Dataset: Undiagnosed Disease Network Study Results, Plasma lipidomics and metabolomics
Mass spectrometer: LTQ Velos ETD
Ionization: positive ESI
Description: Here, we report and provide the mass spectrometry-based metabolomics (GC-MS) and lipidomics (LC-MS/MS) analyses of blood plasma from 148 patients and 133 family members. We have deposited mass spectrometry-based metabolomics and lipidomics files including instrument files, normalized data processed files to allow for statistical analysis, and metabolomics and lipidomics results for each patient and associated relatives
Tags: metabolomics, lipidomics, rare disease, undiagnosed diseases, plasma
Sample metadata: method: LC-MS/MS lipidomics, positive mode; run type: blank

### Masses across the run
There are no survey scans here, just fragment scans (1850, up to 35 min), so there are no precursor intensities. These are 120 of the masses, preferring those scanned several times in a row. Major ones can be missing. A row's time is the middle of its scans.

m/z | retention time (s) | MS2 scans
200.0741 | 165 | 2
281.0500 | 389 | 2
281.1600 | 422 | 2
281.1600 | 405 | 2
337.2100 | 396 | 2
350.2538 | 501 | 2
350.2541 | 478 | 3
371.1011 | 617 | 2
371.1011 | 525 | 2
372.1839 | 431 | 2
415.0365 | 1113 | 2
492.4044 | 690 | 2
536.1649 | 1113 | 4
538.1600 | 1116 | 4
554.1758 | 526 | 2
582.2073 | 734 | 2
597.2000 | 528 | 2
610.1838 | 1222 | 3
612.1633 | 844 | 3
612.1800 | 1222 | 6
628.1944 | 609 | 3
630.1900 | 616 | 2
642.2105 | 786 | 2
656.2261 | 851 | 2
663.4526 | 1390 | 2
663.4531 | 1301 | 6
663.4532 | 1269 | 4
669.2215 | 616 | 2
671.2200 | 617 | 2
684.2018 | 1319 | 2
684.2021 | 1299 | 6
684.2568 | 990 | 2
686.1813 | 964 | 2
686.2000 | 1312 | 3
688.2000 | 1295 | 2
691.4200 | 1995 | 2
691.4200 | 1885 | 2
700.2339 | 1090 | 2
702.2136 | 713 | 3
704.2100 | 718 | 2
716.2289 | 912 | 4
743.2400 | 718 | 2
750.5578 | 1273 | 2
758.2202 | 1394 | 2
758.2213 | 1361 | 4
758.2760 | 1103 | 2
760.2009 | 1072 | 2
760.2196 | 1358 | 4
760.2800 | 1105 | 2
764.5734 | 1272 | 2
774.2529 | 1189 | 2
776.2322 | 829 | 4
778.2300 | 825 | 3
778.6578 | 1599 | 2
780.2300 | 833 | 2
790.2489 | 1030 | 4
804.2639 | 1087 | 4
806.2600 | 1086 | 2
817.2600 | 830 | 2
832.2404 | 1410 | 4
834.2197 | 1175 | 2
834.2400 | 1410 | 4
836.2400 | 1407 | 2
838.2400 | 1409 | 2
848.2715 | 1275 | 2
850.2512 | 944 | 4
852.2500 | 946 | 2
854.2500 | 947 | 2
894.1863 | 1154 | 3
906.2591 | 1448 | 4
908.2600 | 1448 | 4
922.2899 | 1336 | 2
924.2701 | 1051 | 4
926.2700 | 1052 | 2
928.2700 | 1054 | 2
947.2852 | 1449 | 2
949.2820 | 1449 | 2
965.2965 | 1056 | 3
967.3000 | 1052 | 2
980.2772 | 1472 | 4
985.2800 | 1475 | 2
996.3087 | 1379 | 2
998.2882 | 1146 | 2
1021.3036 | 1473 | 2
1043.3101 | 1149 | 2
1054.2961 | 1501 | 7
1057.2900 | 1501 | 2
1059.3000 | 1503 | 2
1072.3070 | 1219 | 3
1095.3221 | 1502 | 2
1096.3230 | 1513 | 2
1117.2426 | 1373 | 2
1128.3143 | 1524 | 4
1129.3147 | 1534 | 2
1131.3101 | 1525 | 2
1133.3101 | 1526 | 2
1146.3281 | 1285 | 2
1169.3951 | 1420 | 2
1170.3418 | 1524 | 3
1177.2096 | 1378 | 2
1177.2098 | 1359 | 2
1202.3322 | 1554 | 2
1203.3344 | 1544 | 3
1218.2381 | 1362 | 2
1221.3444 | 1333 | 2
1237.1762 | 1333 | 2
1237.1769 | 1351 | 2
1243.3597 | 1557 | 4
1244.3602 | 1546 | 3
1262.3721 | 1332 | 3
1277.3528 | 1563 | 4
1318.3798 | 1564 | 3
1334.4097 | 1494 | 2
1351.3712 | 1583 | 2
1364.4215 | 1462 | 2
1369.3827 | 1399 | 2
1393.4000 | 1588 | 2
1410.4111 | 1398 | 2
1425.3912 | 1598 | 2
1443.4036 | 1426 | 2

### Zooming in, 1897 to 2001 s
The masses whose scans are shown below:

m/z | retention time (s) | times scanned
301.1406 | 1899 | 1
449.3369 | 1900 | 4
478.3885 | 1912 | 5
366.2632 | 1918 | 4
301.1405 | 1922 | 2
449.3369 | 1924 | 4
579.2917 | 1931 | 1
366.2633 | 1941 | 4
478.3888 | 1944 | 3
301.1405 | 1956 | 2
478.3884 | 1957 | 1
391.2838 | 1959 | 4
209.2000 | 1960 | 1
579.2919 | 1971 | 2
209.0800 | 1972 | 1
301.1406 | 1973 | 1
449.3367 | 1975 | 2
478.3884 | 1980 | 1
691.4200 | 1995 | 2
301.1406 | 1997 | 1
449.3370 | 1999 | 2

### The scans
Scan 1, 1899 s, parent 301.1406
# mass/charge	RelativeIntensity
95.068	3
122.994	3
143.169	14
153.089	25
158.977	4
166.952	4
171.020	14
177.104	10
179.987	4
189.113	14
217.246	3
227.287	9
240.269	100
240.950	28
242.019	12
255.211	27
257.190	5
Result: Ion formula probably C16H22NaO4+. A better scan would help confirm this. Some main peaks are unassigned, so the spectrum may be mixed.

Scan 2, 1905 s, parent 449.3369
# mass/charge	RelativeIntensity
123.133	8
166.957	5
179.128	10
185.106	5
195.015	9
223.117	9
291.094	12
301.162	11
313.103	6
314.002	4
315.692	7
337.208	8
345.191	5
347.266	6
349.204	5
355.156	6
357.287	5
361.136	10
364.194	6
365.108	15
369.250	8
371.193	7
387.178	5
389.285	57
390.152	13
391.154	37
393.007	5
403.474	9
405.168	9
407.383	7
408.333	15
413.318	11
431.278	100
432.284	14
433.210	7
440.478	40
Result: Ion formula probably C26H45N2O4+. Some main peaks are unassigned, so the spectrum may be mixed.

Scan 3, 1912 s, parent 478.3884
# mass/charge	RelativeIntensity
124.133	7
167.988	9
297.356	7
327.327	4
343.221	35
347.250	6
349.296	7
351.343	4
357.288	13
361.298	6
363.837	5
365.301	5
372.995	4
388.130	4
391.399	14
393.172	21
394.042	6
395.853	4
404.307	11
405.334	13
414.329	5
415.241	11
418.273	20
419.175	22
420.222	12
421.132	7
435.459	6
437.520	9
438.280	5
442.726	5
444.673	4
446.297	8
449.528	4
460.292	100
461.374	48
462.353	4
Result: Ion formula probably C29H52NO4+. A better scan would help confirm this. Some main peaks are unassigned, so the spectrum may be mixed.

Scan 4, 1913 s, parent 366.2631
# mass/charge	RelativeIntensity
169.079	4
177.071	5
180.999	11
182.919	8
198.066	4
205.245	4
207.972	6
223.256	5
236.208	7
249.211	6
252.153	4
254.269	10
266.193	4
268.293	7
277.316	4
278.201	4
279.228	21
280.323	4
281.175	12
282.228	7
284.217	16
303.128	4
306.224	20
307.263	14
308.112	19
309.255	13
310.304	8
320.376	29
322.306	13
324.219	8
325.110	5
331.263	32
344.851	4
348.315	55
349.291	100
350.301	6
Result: Ion formula probably C21H36NO4+. A better scan would help confirm this. Some main peaks are unassigned, so the spectrum may be mixed.

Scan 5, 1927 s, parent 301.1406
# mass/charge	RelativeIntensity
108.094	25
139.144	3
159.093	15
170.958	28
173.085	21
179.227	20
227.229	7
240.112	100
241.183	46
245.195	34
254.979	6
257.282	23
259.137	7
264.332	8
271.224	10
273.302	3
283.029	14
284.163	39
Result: Ion formula probably C16H22NaO4+. A better scan would help confirm this.

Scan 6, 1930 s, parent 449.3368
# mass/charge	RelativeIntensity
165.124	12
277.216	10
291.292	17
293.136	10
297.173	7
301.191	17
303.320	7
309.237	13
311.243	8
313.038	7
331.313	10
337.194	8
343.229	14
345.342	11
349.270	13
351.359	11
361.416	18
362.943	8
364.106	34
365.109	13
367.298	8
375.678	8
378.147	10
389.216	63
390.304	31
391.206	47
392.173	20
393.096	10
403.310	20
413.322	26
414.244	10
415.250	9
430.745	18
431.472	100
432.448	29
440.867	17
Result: Ion formula probably C26H45N2O4+. A better scan would help confirm this. Some main peaks are unassigned, so the spectrum may be mixed.

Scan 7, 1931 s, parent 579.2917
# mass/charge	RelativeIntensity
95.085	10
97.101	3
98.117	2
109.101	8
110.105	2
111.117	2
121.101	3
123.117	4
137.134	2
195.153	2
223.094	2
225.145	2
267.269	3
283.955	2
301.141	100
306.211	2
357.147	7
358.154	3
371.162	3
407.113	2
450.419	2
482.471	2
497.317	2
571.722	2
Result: Ion formula probably C32H44NaO8+.
Fragment ions:
  357.147 C22H22NaO3+
  123.117 C9H15+
  109.101 C8H13+
  95.085 C7H11+

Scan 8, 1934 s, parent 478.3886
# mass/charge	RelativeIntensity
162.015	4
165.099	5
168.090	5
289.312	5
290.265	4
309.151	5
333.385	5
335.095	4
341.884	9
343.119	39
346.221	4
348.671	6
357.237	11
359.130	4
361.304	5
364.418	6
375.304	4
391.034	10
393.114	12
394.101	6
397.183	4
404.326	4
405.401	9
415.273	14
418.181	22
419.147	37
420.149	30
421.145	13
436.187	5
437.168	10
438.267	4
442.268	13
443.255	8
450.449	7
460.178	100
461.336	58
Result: Ion formula probably C29H52NO4+. Some main peaks are unassigned, so the spectrum may be mixed.

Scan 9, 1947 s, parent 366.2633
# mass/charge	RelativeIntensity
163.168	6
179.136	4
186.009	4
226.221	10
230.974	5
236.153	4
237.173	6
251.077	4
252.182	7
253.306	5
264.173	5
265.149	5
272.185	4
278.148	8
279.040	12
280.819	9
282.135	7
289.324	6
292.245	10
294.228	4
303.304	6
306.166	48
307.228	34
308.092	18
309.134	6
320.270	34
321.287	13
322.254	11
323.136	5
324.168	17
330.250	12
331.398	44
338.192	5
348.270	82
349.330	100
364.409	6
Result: Ion formula probably C21H36NO4+. A better scan would help confirm this. Some main peaks are unassigned, so the spectrum may be mixed.

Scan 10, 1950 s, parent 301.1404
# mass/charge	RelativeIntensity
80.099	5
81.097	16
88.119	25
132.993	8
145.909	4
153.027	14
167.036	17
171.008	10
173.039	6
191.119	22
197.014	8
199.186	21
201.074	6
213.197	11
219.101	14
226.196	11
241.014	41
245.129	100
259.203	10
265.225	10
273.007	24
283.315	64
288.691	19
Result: Ion formula probably C16H22NaO4+. A better scan would help confirm this. Some main peaks are unassigned, so the spectrum may be mixed.

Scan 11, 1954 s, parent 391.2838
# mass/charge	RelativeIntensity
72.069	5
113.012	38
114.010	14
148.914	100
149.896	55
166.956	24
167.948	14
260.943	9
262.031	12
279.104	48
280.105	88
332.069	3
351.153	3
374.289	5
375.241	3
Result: Ion formula probably C24H39O4+. A better scan would help confirm this. Some main peaks are unassigned, so the spectrum may be mixed.

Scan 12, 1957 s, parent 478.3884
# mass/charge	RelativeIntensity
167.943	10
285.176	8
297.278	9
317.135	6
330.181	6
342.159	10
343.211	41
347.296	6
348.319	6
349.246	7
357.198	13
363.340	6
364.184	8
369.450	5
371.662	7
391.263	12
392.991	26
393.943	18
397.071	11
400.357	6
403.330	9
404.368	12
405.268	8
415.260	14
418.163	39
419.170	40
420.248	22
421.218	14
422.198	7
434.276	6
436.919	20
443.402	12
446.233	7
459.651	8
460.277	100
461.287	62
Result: Ion formula probably C29H52NO4+. Some main peaks are unassigned, so the spectrum may be mixed.

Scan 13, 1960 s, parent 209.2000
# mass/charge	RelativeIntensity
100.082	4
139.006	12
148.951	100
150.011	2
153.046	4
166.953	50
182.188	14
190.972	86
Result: Likely siloxane background ion. A better scan would help confirm this.

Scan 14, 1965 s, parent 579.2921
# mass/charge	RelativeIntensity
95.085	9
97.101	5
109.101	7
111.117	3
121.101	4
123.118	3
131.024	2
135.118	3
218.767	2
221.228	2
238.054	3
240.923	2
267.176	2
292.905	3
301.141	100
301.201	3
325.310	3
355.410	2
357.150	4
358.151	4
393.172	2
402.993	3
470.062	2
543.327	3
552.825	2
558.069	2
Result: Ion formula probably C32H44NaO8+.
Fragment ions:
  357.150 C15H26NaO8+
  301.141 C16H22NaO4+
  109.101 C8H13+
  97.101 C7H13+
  95.085 C7H11+

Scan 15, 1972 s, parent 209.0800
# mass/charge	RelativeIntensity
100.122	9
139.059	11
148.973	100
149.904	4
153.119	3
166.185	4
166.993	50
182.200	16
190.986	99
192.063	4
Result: Ion formula probably C11H13O4+. A better scan would help confirm this. Some main peaks are unassigned, so the spectrum may be mixed.

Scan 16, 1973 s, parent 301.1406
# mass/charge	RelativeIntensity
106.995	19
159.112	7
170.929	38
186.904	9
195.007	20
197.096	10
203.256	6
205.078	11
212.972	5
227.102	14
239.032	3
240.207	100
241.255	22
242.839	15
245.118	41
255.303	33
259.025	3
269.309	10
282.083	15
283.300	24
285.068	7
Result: Ion formula probably C16H22NaO4+. A better scan would help confirm this. Some main peaks are unassigned, so the spectrum may be mixed.

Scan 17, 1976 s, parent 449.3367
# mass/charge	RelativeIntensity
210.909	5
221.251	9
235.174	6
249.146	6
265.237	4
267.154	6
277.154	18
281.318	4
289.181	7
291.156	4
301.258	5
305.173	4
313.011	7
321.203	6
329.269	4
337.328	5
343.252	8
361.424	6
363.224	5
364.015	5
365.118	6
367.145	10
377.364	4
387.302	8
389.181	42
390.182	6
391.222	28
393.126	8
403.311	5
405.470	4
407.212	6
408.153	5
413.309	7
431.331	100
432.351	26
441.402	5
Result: Composition C26H45N2O4+; not identified further.

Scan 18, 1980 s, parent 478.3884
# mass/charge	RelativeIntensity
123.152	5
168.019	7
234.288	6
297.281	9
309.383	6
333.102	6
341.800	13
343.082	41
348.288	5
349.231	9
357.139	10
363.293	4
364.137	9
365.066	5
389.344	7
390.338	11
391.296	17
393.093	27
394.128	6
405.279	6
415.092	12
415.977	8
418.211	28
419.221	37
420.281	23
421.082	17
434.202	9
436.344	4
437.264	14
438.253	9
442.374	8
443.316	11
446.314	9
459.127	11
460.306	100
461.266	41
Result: Ion formula probably C29H52NO4+. A better scan would help confirm this. Some main peaks are unassigned, so the spectrum may be mixed.

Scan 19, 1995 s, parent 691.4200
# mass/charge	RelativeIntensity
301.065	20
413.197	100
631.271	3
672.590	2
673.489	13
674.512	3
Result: Tentative formulas, best first: C42H59O8+, score 0.14.

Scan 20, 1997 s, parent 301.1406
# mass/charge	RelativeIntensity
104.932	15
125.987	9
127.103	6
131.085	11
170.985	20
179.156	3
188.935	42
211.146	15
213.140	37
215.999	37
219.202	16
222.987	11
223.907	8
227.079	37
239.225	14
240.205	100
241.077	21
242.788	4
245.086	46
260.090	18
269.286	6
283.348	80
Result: Ion formula probably C16H22NaO4+. A better scan would help confirm this. Some main peaks are unassigned, so the spectrum may be mixed.

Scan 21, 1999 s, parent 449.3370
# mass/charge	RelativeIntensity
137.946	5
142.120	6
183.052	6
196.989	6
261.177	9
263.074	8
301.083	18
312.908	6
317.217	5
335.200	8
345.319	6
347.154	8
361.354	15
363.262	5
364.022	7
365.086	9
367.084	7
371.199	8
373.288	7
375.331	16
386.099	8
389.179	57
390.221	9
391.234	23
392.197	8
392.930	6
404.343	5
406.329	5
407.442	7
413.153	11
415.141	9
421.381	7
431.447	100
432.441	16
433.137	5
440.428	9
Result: Ion formula probably C26H45N2O4+. A better scan would help confirm this. Some main peaks are unassigned, so the spectrum may be mixed.

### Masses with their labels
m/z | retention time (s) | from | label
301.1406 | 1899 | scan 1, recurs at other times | tentatively C16H22NaO4+ (the spectrum may be mixed) (perhaps background, or a peak's tail)
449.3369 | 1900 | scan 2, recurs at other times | tentatively C26H45N2O4+ (the spectrum may be mixed) (perhaps background, or a peak's tail)
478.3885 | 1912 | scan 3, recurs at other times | tentatively C29H52NO4+ (the spectrum may be mixed) (perhaps background, or a peak's tail)
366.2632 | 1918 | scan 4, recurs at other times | tentatively C21H36NO4+ (the spectrum may be mixed) (perhaps background, or a peak's tail)
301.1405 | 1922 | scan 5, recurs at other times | tentatively C16H22NaO4+ (perhaps background, or a peak's tail)
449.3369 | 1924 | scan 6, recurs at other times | tentatively C26H45N2O4+ (the spectrum may be mixed) (perhaps background, or a peak's tail)
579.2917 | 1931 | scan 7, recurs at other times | tentatively C32H44NaO8+ (perhaps background, or a peak's tail)
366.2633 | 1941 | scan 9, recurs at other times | tentatively C21H36NO4+ (the spectrum may be mixed) (perhaps background, or a peak's tail)
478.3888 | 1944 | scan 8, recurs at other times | tentatively C29H52NO4+ (the spectrum may be mixed) (perhaps background, or a peak's tail)
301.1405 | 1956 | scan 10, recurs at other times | tentatively C16H22NaO4+ (the spectrum may be mixed) (perhaps background, or a peak's tail)
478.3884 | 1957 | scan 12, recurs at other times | tentatively C29H52NO4+ (the spectrum may be mixed) (perhaps background, or a peak's tail)
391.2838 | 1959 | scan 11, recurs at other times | tentatively C24H39O4+ (the spectrum may be mixed) (perhaps background, or a peak's tail)
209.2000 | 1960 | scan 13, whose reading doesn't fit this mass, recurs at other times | unknown (perhaps background, or a peak's tail)
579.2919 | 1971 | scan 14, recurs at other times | tentatively C32H44NaO8+ (perhaps background, or a peak's tail)
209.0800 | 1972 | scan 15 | tentatively C11H13O4+ (the spectrum may be mixed)
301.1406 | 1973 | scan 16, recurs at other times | tentatively C16H22NaO4+ (the spectrum may be mixed) (perhaps background, or a peak's tail)
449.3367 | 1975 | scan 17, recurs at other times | probably C26H45N2O4+ (perhaps background, or a peak's tail)
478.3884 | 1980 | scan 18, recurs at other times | tentatively C29H52NO4+ (the spectrum may be mixed) (perhaps background, or a peak's tail)
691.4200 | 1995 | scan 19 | unknown
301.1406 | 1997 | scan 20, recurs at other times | tentatively C16H22NaO4+ (the spectrum may be mixed) (perhaps background, or a peak's tail)
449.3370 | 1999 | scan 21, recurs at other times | tentatively C26H45N2O4+ (the spectrum may be mixed) (perhaps background, or a peak's tail)